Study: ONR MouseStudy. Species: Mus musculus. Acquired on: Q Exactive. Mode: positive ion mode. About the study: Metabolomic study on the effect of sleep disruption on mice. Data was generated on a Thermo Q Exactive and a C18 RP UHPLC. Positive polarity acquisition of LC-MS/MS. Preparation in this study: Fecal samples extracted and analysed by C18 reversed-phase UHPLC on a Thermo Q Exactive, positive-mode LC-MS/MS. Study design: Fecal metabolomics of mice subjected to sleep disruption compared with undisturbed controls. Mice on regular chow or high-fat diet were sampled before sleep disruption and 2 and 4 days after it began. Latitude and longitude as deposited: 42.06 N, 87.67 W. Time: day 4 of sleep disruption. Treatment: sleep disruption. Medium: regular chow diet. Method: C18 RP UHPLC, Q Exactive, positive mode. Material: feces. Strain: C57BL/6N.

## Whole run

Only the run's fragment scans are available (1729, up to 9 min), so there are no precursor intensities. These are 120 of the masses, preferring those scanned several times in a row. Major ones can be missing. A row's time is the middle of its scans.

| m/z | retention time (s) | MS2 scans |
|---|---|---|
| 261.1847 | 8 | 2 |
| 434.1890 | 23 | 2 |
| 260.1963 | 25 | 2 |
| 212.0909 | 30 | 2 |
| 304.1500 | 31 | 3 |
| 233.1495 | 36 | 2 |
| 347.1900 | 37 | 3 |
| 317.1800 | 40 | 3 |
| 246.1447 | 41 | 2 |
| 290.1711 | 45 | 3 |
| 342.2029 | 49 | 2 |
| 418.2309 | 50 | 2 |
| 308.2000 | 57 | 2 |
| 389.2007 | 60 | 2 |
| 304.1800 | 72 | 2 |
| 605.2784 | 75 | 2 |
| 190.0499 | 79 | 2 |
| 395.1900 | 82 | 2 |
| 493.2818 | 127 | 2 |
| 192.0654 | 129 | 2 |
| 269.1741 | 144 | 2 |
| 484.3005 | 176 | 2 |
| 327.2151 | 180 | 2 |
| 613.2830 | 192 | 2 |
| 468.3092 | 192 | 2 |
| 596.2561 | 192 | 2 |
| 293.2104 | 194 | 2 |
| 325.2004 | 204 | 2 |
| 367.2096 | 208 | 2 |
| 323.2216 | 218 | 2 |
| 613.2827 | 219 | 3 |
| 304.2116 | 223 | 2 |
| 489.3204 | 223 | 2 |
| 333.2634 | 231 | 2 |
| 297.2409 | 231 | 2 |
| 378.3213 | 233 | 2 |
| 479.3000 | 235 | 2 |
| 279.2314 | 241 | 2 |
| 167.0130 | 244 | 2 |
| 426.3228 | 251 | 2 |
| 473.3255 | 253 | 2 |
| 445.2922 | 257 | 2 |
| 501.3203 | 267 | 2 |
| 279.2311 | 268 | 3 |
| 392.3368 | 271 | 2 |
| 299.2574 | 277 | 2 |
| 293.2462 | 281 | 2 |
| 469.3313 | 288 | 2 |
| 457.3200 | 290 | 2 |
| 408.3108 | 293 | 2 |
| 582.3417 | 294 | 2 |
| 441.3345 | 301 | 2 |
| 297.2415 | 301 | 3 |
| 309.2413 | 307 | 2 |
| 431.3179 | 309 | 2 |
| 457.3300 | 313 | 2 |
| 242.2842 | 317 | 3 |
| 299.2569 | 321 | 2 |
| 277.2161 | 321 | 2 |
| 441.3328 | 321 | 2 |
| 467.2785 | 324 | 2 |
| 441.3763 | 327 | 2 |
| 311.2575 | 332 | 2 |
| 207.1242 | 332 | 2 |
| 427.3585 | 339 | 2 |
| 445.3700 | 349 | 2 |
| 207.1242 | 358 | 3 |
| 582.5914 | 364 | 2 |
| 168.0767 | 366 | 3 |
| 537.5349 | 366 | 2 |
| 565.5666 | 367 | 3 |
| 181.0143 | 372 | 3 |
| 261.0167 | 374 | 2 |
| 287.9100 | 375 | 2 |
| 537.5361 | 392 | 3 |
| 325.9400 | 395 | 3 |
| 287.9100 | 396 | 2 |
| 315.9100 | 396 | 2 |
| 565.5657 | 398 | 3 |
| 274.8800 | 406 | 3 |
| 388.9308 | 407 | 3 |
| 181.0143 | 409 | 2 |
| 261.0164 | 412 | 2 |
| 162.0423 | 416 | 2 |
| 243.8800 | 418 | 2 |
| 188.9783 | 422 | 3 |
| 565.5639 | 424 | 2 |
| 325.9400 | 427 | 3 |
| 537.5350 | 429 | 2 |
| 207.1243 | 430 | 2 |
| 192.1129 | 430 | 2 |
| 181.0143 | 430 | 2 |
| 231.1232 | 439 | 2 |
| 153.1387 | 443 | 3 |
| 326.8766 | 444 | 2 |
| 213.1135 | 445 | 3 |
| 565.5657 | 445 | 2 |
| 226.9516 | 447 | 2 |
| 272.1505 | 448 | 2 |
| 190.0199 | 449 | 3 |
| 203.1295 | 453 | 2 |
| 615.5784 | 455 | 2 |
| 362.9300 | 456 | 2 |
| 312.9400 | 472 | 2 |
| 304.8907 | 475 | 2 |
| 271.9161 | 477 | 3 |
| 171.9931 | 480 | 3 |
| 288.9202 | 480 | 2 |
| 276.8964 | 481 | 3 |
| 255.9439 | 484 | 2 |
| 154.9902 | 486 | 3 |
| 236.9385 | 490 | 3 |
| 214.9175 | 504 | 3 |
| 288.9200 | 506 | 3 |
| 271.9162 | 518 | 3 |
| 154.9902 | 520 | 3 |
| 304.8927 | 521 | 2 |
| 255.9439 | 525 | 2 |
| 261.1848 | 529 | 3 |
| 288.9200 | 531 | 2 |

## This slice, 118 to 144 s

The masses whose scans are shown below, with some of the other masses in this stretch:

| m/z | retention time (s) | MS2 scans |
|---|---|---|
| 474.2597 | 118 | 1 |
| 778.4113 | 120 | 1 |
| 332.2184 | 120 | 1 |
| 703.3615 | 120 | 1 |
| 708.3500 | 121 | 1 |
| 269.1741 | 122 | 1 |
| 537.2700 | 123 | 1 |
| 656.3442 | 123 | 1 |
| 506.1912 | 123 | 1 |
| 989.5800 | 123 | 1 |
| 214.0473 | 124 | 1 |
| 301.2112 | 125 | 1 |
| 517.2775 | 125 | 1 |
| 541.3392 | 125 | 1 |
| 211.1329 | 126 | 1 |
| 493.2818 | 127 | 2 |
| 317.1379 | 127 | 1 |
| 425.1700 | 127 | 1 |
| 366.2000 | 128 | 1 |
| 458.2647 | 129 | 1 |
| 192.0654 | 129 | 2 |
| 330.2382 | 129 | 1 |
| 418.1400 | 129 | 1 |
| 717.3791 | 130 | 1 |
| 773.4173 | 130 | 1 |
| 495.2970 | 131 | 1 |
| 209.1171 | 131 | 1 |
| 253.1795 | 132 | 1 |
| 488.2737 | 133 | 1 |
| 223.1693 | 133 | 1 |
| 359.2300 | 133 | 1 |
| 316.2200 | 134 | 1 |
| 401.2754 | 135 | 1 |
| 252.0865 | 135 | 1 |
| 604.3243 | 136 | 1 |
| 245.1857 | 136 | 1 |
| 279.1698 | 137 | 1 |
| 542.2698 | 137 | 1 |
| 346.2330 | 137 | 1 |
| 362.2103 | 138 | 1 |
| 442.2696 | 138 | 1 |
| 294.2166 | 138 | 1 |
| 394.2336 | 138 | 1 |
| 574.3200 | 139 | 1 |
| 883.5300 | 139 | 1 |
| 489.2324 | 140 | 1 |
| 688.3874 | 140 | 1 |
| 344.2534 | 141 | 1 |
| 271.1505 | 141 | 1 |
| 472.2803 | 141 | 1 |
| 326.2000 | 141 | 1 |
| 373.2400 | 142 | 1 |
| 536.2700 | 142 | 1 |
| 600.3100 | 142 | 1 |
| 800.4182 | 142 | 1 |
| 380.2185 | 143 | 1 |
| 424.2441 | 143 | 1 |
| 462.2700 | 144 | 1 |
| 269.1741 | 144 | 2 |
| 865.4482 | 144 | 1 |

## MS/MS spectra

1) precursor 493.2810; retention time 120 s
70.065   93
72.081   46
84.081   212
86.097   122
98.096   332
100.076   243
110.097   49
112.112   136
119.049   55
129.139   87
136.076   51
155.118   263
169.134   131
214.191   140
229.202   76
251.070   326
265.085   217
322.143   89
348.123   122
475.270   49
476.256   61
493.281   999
Ion C28H37N4O4+, likely [M+H]+ of C28H36N4O4; structure open. (p = 0.98).
Ranked candidates for C28H36N4O4 [M+H]+:
  O=C1C2c3cc(ccc3OC2c2ccc(O)cc2)C2CC(O)=NCCCN1CCCCNCCCN2: 0.28
  O=C1CC2NCCCNCCCCN(CCCN1)C(=O)C=Cc1ccc(O)c(c1)Oc1ccc2cc1: 0.17
  O=C1CC2NCCCCNCCCN(CCCN1)C(=O)C1c3cc2ccc3OC1c1ccc(O)cc1: 0.05
  O=C1CC2NCCCNCCCCN(CCCN1)C(=O)C1c3c(cccc32)OC1c1ccc(O)cc1: 0.04
  something else: 0.46
Peaks:
  m/z 70.065 C4H8N+
  m/z 72.081 C4H10N+
  m/z 84.081 C5H10N+
  m/z 86.097 C5H12N+
  m/z 98.096 C6H12N+
  m/z 100.076 C5H10NO+
  m/z 110.097 C7H12N+
  m/z 112.112 C7H14N+
  m/z 119.049 C8H7O+
  m/z 129.139 C7H17N2+
  m/z 136.076 C8H10NO+
  m/z 155.118 C8H15N2O+
  m/z 169.134 C9H17N2O+
  m/z 214.191 C11H24N3O+
  m/z 229.202 C11H25N4O+
  m/z 251.070 C16H11O3+
  m/z 265.085 C17H13O3+
  m/z 322.143 C20H20NO3+
  m/z 348.123 C21H18NO4+
  m/z 475.270 C28H35N4O3+
  m/z 476.256 C28H34N3O4+
  m/z 493.281 C28H37N4O4+ precursor

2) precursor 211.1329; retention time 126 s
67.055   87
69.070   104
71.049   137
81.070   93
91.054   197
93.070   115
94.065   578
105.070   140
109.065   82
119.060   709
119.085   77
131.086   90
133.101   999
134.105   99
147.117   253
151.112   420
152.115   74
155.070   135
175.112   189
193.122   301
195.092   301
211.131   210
[M+H]+ of C12H18O3; best candidate, uncertain: Jasmonic acid, CCC=CCC1C(=O)CCC1CC(=O)O. (p = 0.62).
Ranked candidates for C12H18O3 [M+H]+:
  Jasmonic acid, CCC=CCC1C(=O)CCC1CC(=O)O: 0.62
  something else: 0.38
Peaks:
  m/z 67.055 C5H7+
  m/z 69.070 C5H9+
  m/z 71.049 C4H7O+
  m/z 81.070 C6H9+
  m/z 91.054 C7H7+
  m/z 93.070 C7H9+
  m/z 105.070 C8H9+
  m/z 109.065 C7H9O+
  m/z 119.085 C9H11+
  m/z 131.086 C10H11+
  m/z 133.101 C10H13+
  m/z 147.117 C11H15+
  m/z 151.112 C10H15O+
  m/z 155.070 C8H11O3+
  m/z 175.112 C12H15O+
  m/z 193.122 C12H17O2+
  m/z 211.131 C12H19O3+ precursor

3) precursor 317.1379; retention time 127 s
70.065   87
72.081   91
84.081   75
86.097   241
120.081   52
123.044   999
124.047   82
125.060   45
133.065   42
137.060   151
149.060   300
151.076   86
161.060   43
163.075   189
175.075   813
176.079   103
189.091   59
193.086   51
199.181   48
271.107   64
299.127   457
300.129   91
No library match. Ranked ion formulas (unconfirmed): C12H22N4O4P+, score 0.35. Losses from the precursor: H2O to 299.127. Small ions: 120.081 C8H10N+, 86.097 C5H12N+, 84.081 C5H10N+, 72.081 C4H10N+, 70.065 C4H8N+.

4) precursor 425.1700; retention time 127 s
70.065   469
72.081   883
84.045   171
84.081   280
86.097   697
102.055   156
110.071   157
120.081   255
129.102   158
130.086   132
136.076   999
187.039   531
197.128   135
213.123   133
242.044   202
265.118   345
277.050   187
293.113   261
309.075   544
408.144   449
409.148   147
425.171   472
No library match. Ranked ion formulas (unconfirmed): C23H25N2O6+, score 0.72; C15H29N4O8S+, score 0.14. Under C23H25N2O6+: fragments: 408.144 C23H22NO6+, 309.075 C18H13O5+, 293.113 C14H17N2O5+, 277.050 C17H9O4+, 265.118 C13H17N2O4+, 242.044 C13H8NO4+, 213.123 C10H17N2O3+, 197.128 C10H17N2O2+, 187.039 C11H7O3+, 136.076 C8H10NO+, 130.086 C6H12NO2+, 129.102 C6H13N2O+, 120.081 C8H10N+, 102.055 C4H8NO2+, 86.097 C5H12N+, 84.081 C5H10N+, 84.045 C4H6NO+, 72.081 C4H10N+, 70.065 C4H8N+. Losses from the precursor: NH3 to 408.144.

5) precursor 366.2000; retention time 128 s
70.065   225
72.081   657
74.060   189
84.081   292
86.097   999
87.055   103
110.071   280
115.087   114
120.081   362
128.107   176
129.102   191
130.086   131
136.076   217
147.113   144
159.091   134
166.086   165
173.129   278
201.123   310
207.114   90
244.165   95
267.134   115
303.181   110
Tentatively Ser-Ile-Phe, CCC(C)C(NC(=O)C(N)CO)C(=O)NC(Cc1ccccc1)C(=O)O or a related isomer (C18H27N3O5, [M+H]+). (p = 0.51). Likely class: Polypeptides.
Peaks:
  m/z 70.065 C4H8N+
  m/z 72.081 C4H10N+
  m/z 74.060 C3H8NO+
  m/z 84.081 C5H10N+
  m/z 86.097 C5H12N+
  m/z 87.055 C3H7N2O+
  m/z 110.071 C5H8N3+
  m/z 115.087 C5H11N2O+
  m/z 120.081 C8H10N+
  m/z 128.107 C7H14NO+
  m/z 129.102 C6H13N2O+
  m/z 130.086 C6H12NO2+
  m/z 136.076 C8H10NO+
  m/z 147.113 C6H15N2O2+
  m/z 159.091 C10H11N2+
  m/z 166.086 C9H12NO2+
  m/z 173.129 C8H17N2O2+
  m/z 201.123 C9H17N2O3+
  m/z 207.114 C11H15N2O2+
  m/z 244.165 C11H22N3O3+
  m/z 267.134 C13H19N2O4+

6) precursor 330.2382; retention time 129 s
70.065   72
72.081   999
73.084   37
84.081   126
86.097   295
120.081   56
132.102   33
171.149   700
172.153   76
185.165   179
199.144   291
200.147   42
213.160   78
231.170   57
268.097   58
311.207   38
Ion C16H32N3O4+, likely [M+H]+ of C16H31N3O4; structure open. (p = 0.97).
Ranked candidates for C16H31N3O4 [M+H]+:
  Val-Val-Leu, CC(C)CC(NC(=O)C(NC(=O)C(N)C(C)C)C(C)C)C(=O)O: 0.29
  Val-Val-Ile, CCC(C)C(NC(=O)C(NC(=O)C(N)C(C)C)C(C)C)C(=O)O: 0.18
  something else: 0.53
Peaks:
  m/z 70.065 C4H8N+
  m/z 72.081 C4H10N+
  m/z 84.081 C5H10N+
  m/z 86.097 C5H12N+
  m/z 120.081 C8H10N+
  m/z 171.149 C9H19N2O+
  m/z 185.165 C10H21N2O+
  m/z 199.144 C10H19N2O2+
  m/z 213.160 C11H21N2O2+
  m/z 231.170 C11H23N2O3+

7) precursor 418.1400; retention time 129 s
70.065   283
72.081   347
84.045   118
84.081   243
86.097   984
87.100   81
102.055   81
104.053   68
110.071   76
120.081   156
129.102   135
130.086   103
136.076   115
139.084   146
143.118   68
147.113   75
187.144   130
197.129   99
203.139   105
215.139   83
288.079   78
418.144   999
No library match. Ranked ion formulas (unconfirmed): C21H21N3NaO5+, score 0.16; C23H20N3O5+, score 0.12. Small ions: 120.081 C8H10N+, 102.055 C4H8NO2+, 86.097 C5H12N+, 84.081 C5H10N+, 84.045 C4H6NO+, 72.081 C4H10N+, 70.065 C4H8N+.

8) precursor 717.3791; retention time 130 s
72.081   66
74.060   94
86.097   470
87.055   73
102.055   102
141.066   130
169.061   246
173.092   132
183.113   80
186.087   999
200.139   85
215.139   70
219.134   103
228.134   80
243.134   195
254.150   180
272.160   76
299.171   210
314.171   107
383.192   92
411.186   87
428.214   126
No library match. No confident formula. Small ions: 102.055 C4H8NO2+, 87.055 C3H7N2O+, 86.097 C5H12N+, 74.060 C3H8NO+, 72.081 C4H10N+.

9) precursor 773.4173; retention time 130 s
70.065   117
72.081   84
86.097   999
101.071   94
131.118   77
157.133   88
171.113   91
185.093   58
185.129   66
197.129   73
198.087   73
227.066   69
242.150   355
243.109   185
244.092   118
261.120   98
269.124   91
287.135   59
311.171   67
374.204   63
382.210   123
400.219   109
Best ion formula, uncertain: C32H57N10O12+. (p = 0.52).
Peaks:
  m/z 70.065 C4H8N+
  m/z 72.081 C4H10N+
  m/z 86.097 C5H12N+
  m/z 101.071 C4H9N2O+
  m/z 131.118 C6H15N2O+
  m/z 157.133 C8H17N2O+
  m/z 171.113 C8H15N2O2+
  m/z 185.093 C8H13N2O3+
  m/z 185.129 C9H17N2O2+
  m/z 197.129 C10H17N2O2+
  m/z 198.087 C8H12N3O3+
  m/z 242.150 C11H20N3O3+

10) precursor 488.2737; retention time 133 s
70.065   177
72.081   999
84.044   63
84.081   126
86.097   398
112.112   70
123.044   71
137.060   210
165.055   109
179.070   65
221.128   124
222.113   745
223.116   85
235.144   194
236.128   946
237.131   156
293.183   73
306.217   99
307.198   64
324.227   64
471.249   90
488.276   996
The ion is C26H38N3O6+. (p = 0.99). Likely class: Phenols.
Peaks:
  m/z 70.065 C4H8N+
  m/z 72.081 C4H10N+
  m/z 84.044 C4H6NO+
  m/z 84.081 C5H10N+
  m/z 86.097 C5H12N+
  m/z 112.112 C7H14N+
  m/z 123.044 C7H7O2+
  m/z 137.060 C8H9O2+
  m/z 165.055 C9H9O3+
  m/z 179.070 C10H11O3+
  m/z 221.128 C12H17N2O2+
  m/z 222.113 C12H16NO3+
  m/z 235.144 C13H19N2O2+
  m/z 236.128 C13H18NO3+
  m/z 306.217 C17H28N3O2+
  m/z 324.227 C17H30N3O3+
  m/z 471.249 C26H35N2O6+
  m/z 488.276 C26H38N3O6+ precursor

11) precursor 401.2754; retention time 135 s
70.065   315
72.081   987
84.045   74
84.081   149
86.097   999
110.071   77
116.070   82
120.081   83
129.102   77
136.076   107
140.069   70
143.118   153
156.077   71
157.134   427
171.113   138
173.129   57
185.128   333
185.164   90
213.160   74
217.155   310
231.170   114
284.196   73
Ion C19H37N4O5+, likely [M+H]+ of C19H36N4O5; structure open. (p = 0.96). Likely class: Polypeptides.
Ranked candidates for C19H36N4O5 [M+H]+:
  CCC(C)C(NC(=O)C(C)N)C(=O)NC(C(=O)NC(C(=O)O)C(C)C)C(C)C: 0.29
  CC(C)CC(NC(=O)C(C)N)C(=O)NC(C(=O)NC(C(=O)O)C(C)C)C(C)C (in silico): 0.03
  something else: 0.68
Peaks:
  m/z 70.065 C4H8N+
  m/z 72.081 C4H10N+
  m/z 84.045 C4H6NO+
  m/z 84.081 C5H10N+
  m/z 86.097 C5H12N+
  m/z 110.071 C5H8N3+
  m/z 116.070 C5H10NO2+
  m/z 120.081 C8H10N+
  m/z 129.102 C6H13N2O+
  m/z 136.076 C8H10NO+
  m/z 143.118 C7H15N2O+
  m/z 156.077 C6H10N3O2+
  m/z 157.134 C8H17N2O+
  m/z 171.113 C8H15N2O2+
  m/z 173.129 C8H17N2O2+
  m/z 185.128 C9H17N2O2+
  m/z 185.164 C10H21N2O+
  m/z 213.160 C11H21N2O2+
  m/z 217.155 C10H21N2O3+
  m/z 231.170 C11H23N2O3+
  m/z 284.196 C14H26N3O3+

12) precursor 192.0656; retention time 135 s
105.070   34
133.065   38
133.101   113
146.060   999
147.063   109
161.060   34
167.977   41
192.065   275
Ion C10H10NO3+, likely [M+H]+ of C10H9NO3; structure open. (p = 0.98).
Ranked candidates for C10H9NO3 [M+H]+:
  5-hydroxyindole-3-acetic acid, O=C(O)Cc1c[nH]c2ccc(O)cc12: 0.43
  (2-oxo-2,3-dihydro-1H-indol-3-yl)acetic acid, O=C(O)CC1C(O)=Nc2ccccc21: 0.12
  something else: 0.45
Peaks:
  m/z 146.060 C9H8NO+
  m/z 192.065 C10H10NO3+ precursor

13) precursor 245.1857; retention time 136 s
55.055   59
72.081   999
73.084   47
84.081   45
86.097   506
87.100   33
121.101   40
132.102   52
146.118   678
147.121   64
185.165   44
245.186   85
Ion C12H25N2O3+, likely [M+H]+ of C12H24N2O3; structure open. (p = 1.00). Likely class: Carboxylic acids and derivatives.
Peaks:
  m/z 55.055 C4H7+
  m/z 72.081 C4H10N+
  m/z 84.081 C5H10N+
  m/z 86.097 C5H12N+
  m/z 121.101 C9H13+
  m/z 132.102 C6H14NO2+
  m/z 146.118 C7H16NO2+
  m/z 185.165 C10H21N2O+
  m/z 245.186 C12H25N2O3+ precursor

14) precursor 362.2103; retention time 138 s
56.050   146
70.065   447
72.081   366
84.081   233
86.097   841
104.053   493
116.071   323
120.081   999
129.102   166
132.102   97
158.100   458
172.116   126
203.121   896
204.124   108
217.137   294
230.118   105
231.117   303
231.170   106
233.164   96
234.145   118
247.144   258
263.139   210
Best ion formula, uncertain: C16H32N3O4S+. (p = 0.61).
Ranked candidates for C16H31N3O4S [M+H]+:
  Val-Met-Ile, CCC(C)C(NC(=O)C(CCSC)NC(=O)C(N)C(C)C)C(=O)O: 0.14
  Val-Met-Leu, CSCCC(NC(=O)C(N)C(C)C)C(=O)NC(CC(C)C)C(=O)O: 0.06
  Leu-Met-Val, CSCCC(NC(=O)C(N)CC(C)C)C(=O)NC(C(=O)O)C(C)C: 0.06
  Met-Val-Ile, CCC(C)C(NC(=O)C(NC(=O)C(N)CCSC)C(C)C)C(=O)O: 0.05
  something else: 0.69
Peaks:
  m/z 56.050 C3H6N+
  m/z 70.065 C4H8N+
  m/z 72.081 C4H10N+
  m/z 84.081 C5H10N+
  m/z 86.097 C5H12N+
  m/z 104.053 C4H10NS+
  m/z 116.071 C5H10NO2+
  m/z 120.081 C8H10N+
  m/z 129.102 C6H13N2O+
  m/z 132.102 C6H14NO2+
  m/z 158.100 C8H16NS+
  m/z 172.116 C9H18NS+
  m/z 203.121 C9H19N2OS+
  m/z 217.137 C10H21N2OS+
  m/z 231.117 C10H19N2O2S+
  m/z 231.170 C11H23N2O3+
  m/z 233.164 C14H21N2O+
  m/z 234.145 C9H20N3O4+
  m/z 247.144 C14H19N2O2+

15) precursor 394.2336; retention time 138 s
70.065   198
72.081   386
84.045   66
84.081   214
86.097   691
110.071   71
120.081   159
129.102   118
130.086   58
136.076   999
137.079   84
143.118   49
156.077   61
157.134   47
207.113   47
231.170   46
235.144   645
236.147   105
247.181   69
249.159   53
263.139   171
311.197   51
Tentatively Tyr-Val-Ile, CCC(C)C(NC(=O)C(NC(=O)C(N)Cc1ccc(O)cc1)C(C)C)C(=O)O or a related isomer (C20H31N3O5, [M+H]+). (p = 0.51).
Ranked candidates for C20H31N3O5 [M+H]+:
  Tyr-Val-Ile, CCC(C)C(NC(=O)C(NC(=O)C(N)Cc1ccc(O)cc1)C(C)C)C(=O)O: 0.20
  Tyr-Val-Leu, CC(C)CC(NC(=O)C(NC(=O)C(N)Cc1ccc(O)cc1)C(C)C)C(=O)O: 0.04
  something else: 0.76
Peaks:
  m/z 70.065 C4H8N+
  m/z 72.081 C4H10N+
  m/z 84.045 C4H6NO+
  m/z 84.081 C5H10N+
  m/z 86.097 C5H12N+
  m/z 110.071 C5H8N3+
  m/z 120.081 C8H10N+
  m/z 129.102 C6H13N2O+
  m/z 130.086 C6H12NO2+
  m/z 136.076 C8H10NO+
  m/z 143.118 C7H15N2O+
  m/z 156.077 C6H10N3O2+
  m/z 157.134 C8H17N2O+
  m/z 207.113 C11H15N2O2+
  m/z 231.170 C11H23N2O3+
  m/z 235.144 C13H19N2O2+
  m/z 247.181 C15H23N2O+
  m/z 249.159 C14H21N2O2+
  m/z 263.139 C14H19N2O3+
  m/z 311.197 C16H27N2O4+

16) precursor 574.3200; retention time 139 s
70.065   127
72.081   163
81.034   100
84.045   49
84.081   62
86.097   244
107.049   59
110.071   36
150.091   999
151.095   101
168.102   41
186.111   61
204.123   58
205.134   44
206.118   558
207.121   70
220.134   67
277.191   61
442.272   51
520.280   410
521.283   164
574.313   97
Best ion formula, uncertain: C24H44N7O9+. This spectrum alone may not be enough to confirm it. (p = 0.55).
Peaks:
  m/z 70.065 C4H8N+
  m/z 72.081 C4H10N+
  m/z 81.034 C5H5O+
  m/z 84.045 C4H6NO+
  m/z 84.081 C5H10N+
  m/z 86.097 C5H12N+
  m/z 107.049 C7H7O+
  m/z 150.091 C9H12NO+
  m/z 168.102 C9H14NO2+
  m/z 205.134 C12H17N2O+
  m/z 206.118 C12H16NO2+
  m/z 220.134 C13H18NO2+
  m/z 277.191 C16H25N2O2+

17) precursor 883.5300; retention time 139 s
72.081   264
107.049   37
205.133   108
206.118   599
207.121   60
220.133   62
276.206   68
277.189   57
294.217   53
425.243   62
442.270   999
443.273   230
The ion is C50H71N6O8+. (p = 0.91).
Peaks:
  m/z 72.081 C4H10N+
  m/z 205.133 C12H17N2O+
  m/z 206.118 C12H16NO2+
  m/z 220.133 C13H18NO2+
  m/z 276.206 C16H26N3O+
  m/z 294.217 C16H28N3O2+

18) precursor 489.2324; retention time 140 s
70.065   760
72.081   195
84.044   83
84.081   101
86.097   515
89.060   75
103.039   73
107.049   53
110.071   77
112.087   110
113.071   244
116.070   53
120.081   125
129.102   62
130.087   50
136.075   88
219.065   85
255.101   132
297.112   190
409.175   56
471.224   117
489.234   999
Ion C24H33N4O7+, likely [M+H]+ of C24H32N4O7; structure open. This scan alone may not settle the call. (p = 0.72).
Peaks:
  m/z 70.065 C4H8N+
  m/z 72.081 C4H10N+
  m/z 84.044 C4H6NO+
  m/z 84.081 C5H10N+
  m/z 86.097 C5H12N+
  m/z 103.039 C4H7O3+
  m/z 107.049 C7H7O+
  m/z 110.071 C5H8N3+
  m/z 112.087 C5H10N3+
  m/z 113.071 C5H9N2O+
  m/z 116.070 C5H10NO2+
  m/z 120.081 C8H10N+
  m/z 129.102 C6H13N2O+
  m/z 130.087 C6H12NO2+
  m/z 136.075 C8H10NO+
  m/z 255.101 C16H15O3+
  m/z 297.112 C18H17O4+
  m/z 471.224 C24H31N4O6+
  m/z 489.234 C24H33N4O7+ precursor

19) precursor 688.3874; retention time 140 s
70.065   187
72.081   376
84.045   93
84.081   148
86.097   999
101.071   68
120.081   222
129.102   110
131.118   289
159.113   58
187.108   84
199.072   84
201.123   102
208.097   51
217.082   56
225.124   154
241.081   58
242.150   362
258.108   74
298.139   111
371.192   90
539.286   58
Ion C30H54N7O11+, likely [M+H]+ of C30H53N7O11; structure open. (p = 0.74).
Peaks:
  m/z 70.065 C4H8N+
  m/z 72.081 C4H10N+
  m/z 84.045 C4H6NO+
  m/z 84.081 C5H10N+
  m/z 86.097 C5H12N+
  m/z 101.071 C4H9N2O+
  m/z 120.081 C8H10N+
  m/z 129.102 C6H13N2O+
  m/z 131.118 C6H15N2O+
  m/z 159.113 C7H15N2O2+
  m/z 187.108 C8H15N2O3+
  m/z 201.123 C9H17N2O3+
  m/z 208.097 C11H14NO3+
  m/z 225.124 C11H17N2O3+
  m/z 241.081 C10H13N2O5+
  m/z 242.150 C11H20N3O3+

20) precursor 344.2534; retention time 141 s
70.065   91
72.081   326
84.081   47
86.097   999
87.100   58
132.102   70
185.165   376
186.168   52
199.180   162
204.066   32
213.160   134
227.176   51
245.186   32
Ion C17H34N3O4+, likely [M+H]+ of C17H33N3O4; structure open. (p = 0.90). Likely class: Polypeptides. This scan alone may not settle the call.
Ranked candidates for C17H33N3O4 [M+H]+:
  Val-Ile-Ile, CCC(C)C(NC(=O)C(NC(=O)C(N)C(C)C)C(C)CC)C(=O)O: 0.05
  Val-Ile-Leu, CCC(C)C(NC(=O)C(N)C(C)C)C(=O)NC(CC(C)C)C(=O)O: 0.04
  Val-Leu-Ile, CCC(C)C(NC(=O)C(CC(C)C)NC(=O)C(N)C(C)C)C(=O)O: 0.03
  something else: 0.88
Peaks:
  m/z 70.065 C4H8N+
  m/z 72.081 C4H10N+
  m/z 84.081 C5H10N+
  m/z 86.097 C5H12N+
  m/z 132.102 C6H14NO2+
  m/z 185.165 C10H21N2O+
  m/z 199.180 C11H23N2O+
  m/z 213.160 C11H21N2O2+
  m/z 227.176 C12H23N2O2+

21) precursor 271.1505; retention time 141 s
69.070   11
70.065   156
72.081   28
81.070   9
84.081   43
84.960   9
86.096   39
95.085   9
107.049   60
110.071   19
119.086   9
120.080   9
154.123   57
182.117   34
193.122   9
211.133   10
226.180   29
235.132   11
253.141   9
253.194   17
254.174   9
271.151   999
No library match. Ranked ion formulas (unconfirmed): C9H23N2O7+, score 0.11. Small ions: 119.086 C9H11+, 95.085 C7H11+, 81.070 C6H9+, 72.081 C4H10N+, 70.065 C4H8N+, 69.070 C5H9+.

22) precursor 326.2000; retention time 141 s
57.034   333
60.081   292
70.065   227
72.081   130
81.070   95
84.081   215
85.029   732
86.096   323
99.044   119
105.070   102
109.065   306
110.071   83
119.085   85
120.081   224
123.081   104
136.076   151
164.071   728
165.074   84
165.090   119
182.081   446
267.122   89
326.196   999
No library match. No confident formula. Small ions: 120.081 C8H10N+, 119.085 C9H11+, 105.070 C8H9+, 86.096 C5H12N+, 85.029 C4H5O2+, 84.081 C5H10N+, 81.070 C6H9+, 72.081 C4H10N+, 70.065 C4H8N+, 60.081 C3H10N+, 57.034 C3H5O+.

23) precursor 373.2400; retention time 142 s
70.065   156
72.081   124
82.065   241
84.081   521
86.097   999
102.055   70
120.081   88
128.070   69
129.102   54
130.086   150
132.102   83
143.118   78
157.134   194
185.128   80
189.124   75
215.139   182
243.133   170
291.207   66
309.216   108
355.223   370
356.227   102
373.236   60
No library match. No confident formula. Small ions: 120.081 C8H10N+, 102.055 C4H8NO2+, 86.097 C5H12N+, 84.081 C5H10N+, 82.065 C5H8N+, 72.081 C4H10N+, 70.065 C4H8N+.

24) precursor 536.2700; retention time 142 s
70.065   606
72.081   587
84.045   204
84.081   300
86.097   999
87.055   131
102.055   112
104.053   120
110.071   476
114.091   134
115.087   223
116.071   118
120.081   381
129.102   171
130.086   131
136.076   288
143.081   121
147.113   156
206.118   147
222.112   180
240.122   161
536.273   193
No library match. No confident formula. Small ions: 120.081 C8H10N+, 116.071 C5H10NO2+, 115.087 C5H11N2O+, 102.055 C4H8NO2+, 87.055 C3H7N2O+, 86.097 C5H12N+, 84.081 C5H10N+, 84.045 C4H6NO+, 72.081 C4H10N+, 70.065 C4H8N+.

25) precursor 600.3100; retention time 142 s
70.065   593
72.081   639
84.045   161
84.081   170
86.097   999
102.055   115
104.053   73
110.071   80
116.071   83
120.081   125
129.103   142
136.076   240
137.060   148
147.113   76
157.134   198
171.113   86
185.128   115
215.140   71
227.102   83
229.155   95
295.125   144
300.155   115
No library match. No confident formula. Small ions: 120.081 C8H10N+, 116.071 C5H10NO2+, 102.055 C4H8NO2+, 86.097 C5H12N+, 84.081 C5H10N+, 84.045 C4H6NO+, 72.081 C4H10N+, 70.065 C4H8N+.

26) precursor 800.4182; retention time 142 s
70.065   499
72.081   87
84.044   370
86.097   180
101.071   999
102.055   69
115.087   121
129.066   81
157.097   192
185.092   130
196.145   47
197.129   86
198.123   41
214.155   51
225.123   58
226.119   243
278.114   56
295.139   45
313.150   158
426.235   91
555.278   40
Ion C34H58N9O13+, likely [M+H]+ of C34H57N9O13; structure open. (p = 0.78).
Peaks:
  m/z 70.065 C4H8N+
  m/z 72.081 C4H10N+
  m/z 84.044 C4H6NO+
  m/z 86.097 C5H12N+
  m/z 101.071 C4H9N2O+
  m/z 102.055 C4H8NO2+
  m/z 115.087 C5H11N2O+
  m/z 129.066 C5H9N2O2+
  m/z 157.097 C7H13N2O2+
  m/z 185.092 C8H13N2O3+
  m/z 196.145 C10H18N3O+
  m/z 197.129 C10H17N2O2+
  m/z 198.123 C9H16N3O2+
  m/z 214.155 C10H20N3O2+
  m/z 225.123 C11H17N2O3+
  m/z 226.119 C10H16N3O3+

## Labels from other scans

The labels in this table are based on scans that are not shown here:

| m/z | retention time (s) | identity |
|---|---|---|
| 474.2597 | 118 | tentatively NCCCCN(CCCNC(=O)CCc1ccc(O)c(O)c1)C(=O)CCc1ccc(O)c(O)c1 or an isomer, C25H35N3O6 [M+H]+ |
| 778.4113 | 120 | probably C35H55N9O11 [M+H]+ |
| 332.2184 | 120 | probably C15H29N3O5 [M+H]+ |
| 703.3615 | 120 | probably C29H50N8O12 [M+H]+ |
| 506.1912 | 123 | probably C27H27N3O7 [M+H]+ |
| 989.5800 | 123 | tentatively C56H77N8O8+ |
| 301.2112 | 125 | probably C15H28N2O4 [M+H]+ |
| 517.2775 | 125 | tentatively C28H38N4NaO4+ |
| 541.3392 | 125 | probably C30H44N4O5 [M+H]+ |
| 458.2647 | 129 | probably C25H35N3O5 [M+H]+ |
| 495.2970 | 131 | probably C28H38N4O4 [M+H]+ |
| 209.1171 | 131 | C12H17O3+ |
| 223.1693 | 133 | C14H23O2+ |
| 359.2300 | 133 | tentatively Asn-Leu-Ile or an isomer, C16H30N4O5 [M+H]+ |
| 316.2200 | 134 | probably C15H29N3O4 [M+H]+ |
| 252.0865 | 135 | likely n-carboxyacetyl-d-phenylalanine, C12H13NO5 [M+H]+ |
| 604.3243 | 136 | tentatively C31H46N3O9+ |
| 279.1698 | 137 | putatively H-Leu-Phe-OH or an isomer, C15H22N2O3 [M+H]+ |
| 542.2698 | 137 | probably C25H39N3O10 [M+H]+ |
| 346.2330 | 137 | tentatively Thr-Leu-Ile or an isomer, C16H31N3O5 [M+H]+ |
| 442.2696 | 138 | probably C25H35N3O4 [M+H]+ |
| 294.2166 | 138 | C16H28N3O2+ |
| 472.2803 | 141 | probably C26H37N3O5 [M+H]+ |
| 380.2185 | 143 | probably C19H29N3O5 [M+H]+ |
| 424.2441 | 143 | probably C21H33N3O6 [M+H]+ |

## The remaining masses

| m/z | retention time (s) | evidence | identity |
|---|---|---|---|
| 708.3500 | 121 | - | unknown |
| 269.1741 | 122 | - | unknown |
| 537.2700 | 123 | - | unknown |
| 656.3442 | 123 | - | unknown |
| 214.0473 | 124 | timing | probably [M+Na]+ of the molecule that gives 192.0654 (C10H9NO3) |
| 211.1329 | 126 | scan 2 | tentatively Jasmonic acid, C12H18O3 [M+H]+ |
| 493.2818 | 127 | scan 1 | probably C28H36N4O4 [M+H]+ |
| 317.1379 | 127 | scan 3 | unknown |
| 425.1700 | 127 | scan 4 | unknown |
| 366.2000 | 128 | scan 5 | tentatively Ser-Ile-Phe or an isomer, C18H27N3O5 [M+H]+ |
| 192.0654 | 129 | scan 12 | probably C10H9NO3 [M+H]+ |
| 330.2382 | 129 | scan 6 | probably C16H31N3O4 [M+H]+ |
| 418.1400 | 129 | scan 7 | unknown |
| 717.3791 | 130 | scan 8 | unknown |
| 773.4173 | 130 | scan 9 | tentatively C32H57N10O12+ |
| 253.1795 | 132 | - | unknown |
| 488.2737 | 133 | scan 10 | C26H38N3O6+ |
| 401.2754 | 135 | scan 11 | probably C19H36N4O5 [M+H]+ |
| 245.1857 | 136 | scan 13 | probably C12H24N2O3 [M+H]+ |
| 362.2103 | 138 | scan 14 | tentatively C16H32N3O4S+ |
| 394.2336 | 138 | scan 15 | tentatively Tyr-Val-Ile or an isomer, C20H31N3O5 [M+H]+ |
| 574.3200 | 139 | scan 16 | tentatively C24H44N7O9+ |
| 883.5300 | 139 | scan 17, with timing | probably [2M+H]+ of the molecule that gives 442.2696 (C25H35N3O4) |
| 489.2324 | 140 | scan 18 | probably C24H32N4O7 [M+H]+ |
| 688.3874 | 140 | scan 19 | probably C30H53N7O11 [M+H]+ |
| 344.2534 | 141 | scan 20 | probably C17H33N3O4 [M+H]+ |
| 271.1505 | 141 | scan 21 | unknown |
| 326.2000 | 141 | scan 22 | unknown |
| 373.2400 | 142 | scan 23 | unknown |
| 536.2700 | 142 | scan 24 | unknown |
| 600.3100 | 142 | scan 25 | unknown |
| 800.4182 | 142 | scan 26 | probably C34H57N9O13 [M+H]+ |
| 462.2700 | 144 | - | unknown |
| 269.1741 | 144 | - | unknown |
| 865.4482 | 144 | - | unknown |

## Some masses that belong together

- At 129 s, 2 masses probably come from one molecule, C10H9NO3: 192.0654 [M+H]+ and 214.0473 [M+Na]+.
- At 138 s, 2 masses probably come from one molecule, C25H35N3O4: 442.2696 [M+H]+ and 883.5300 [2M+H]+.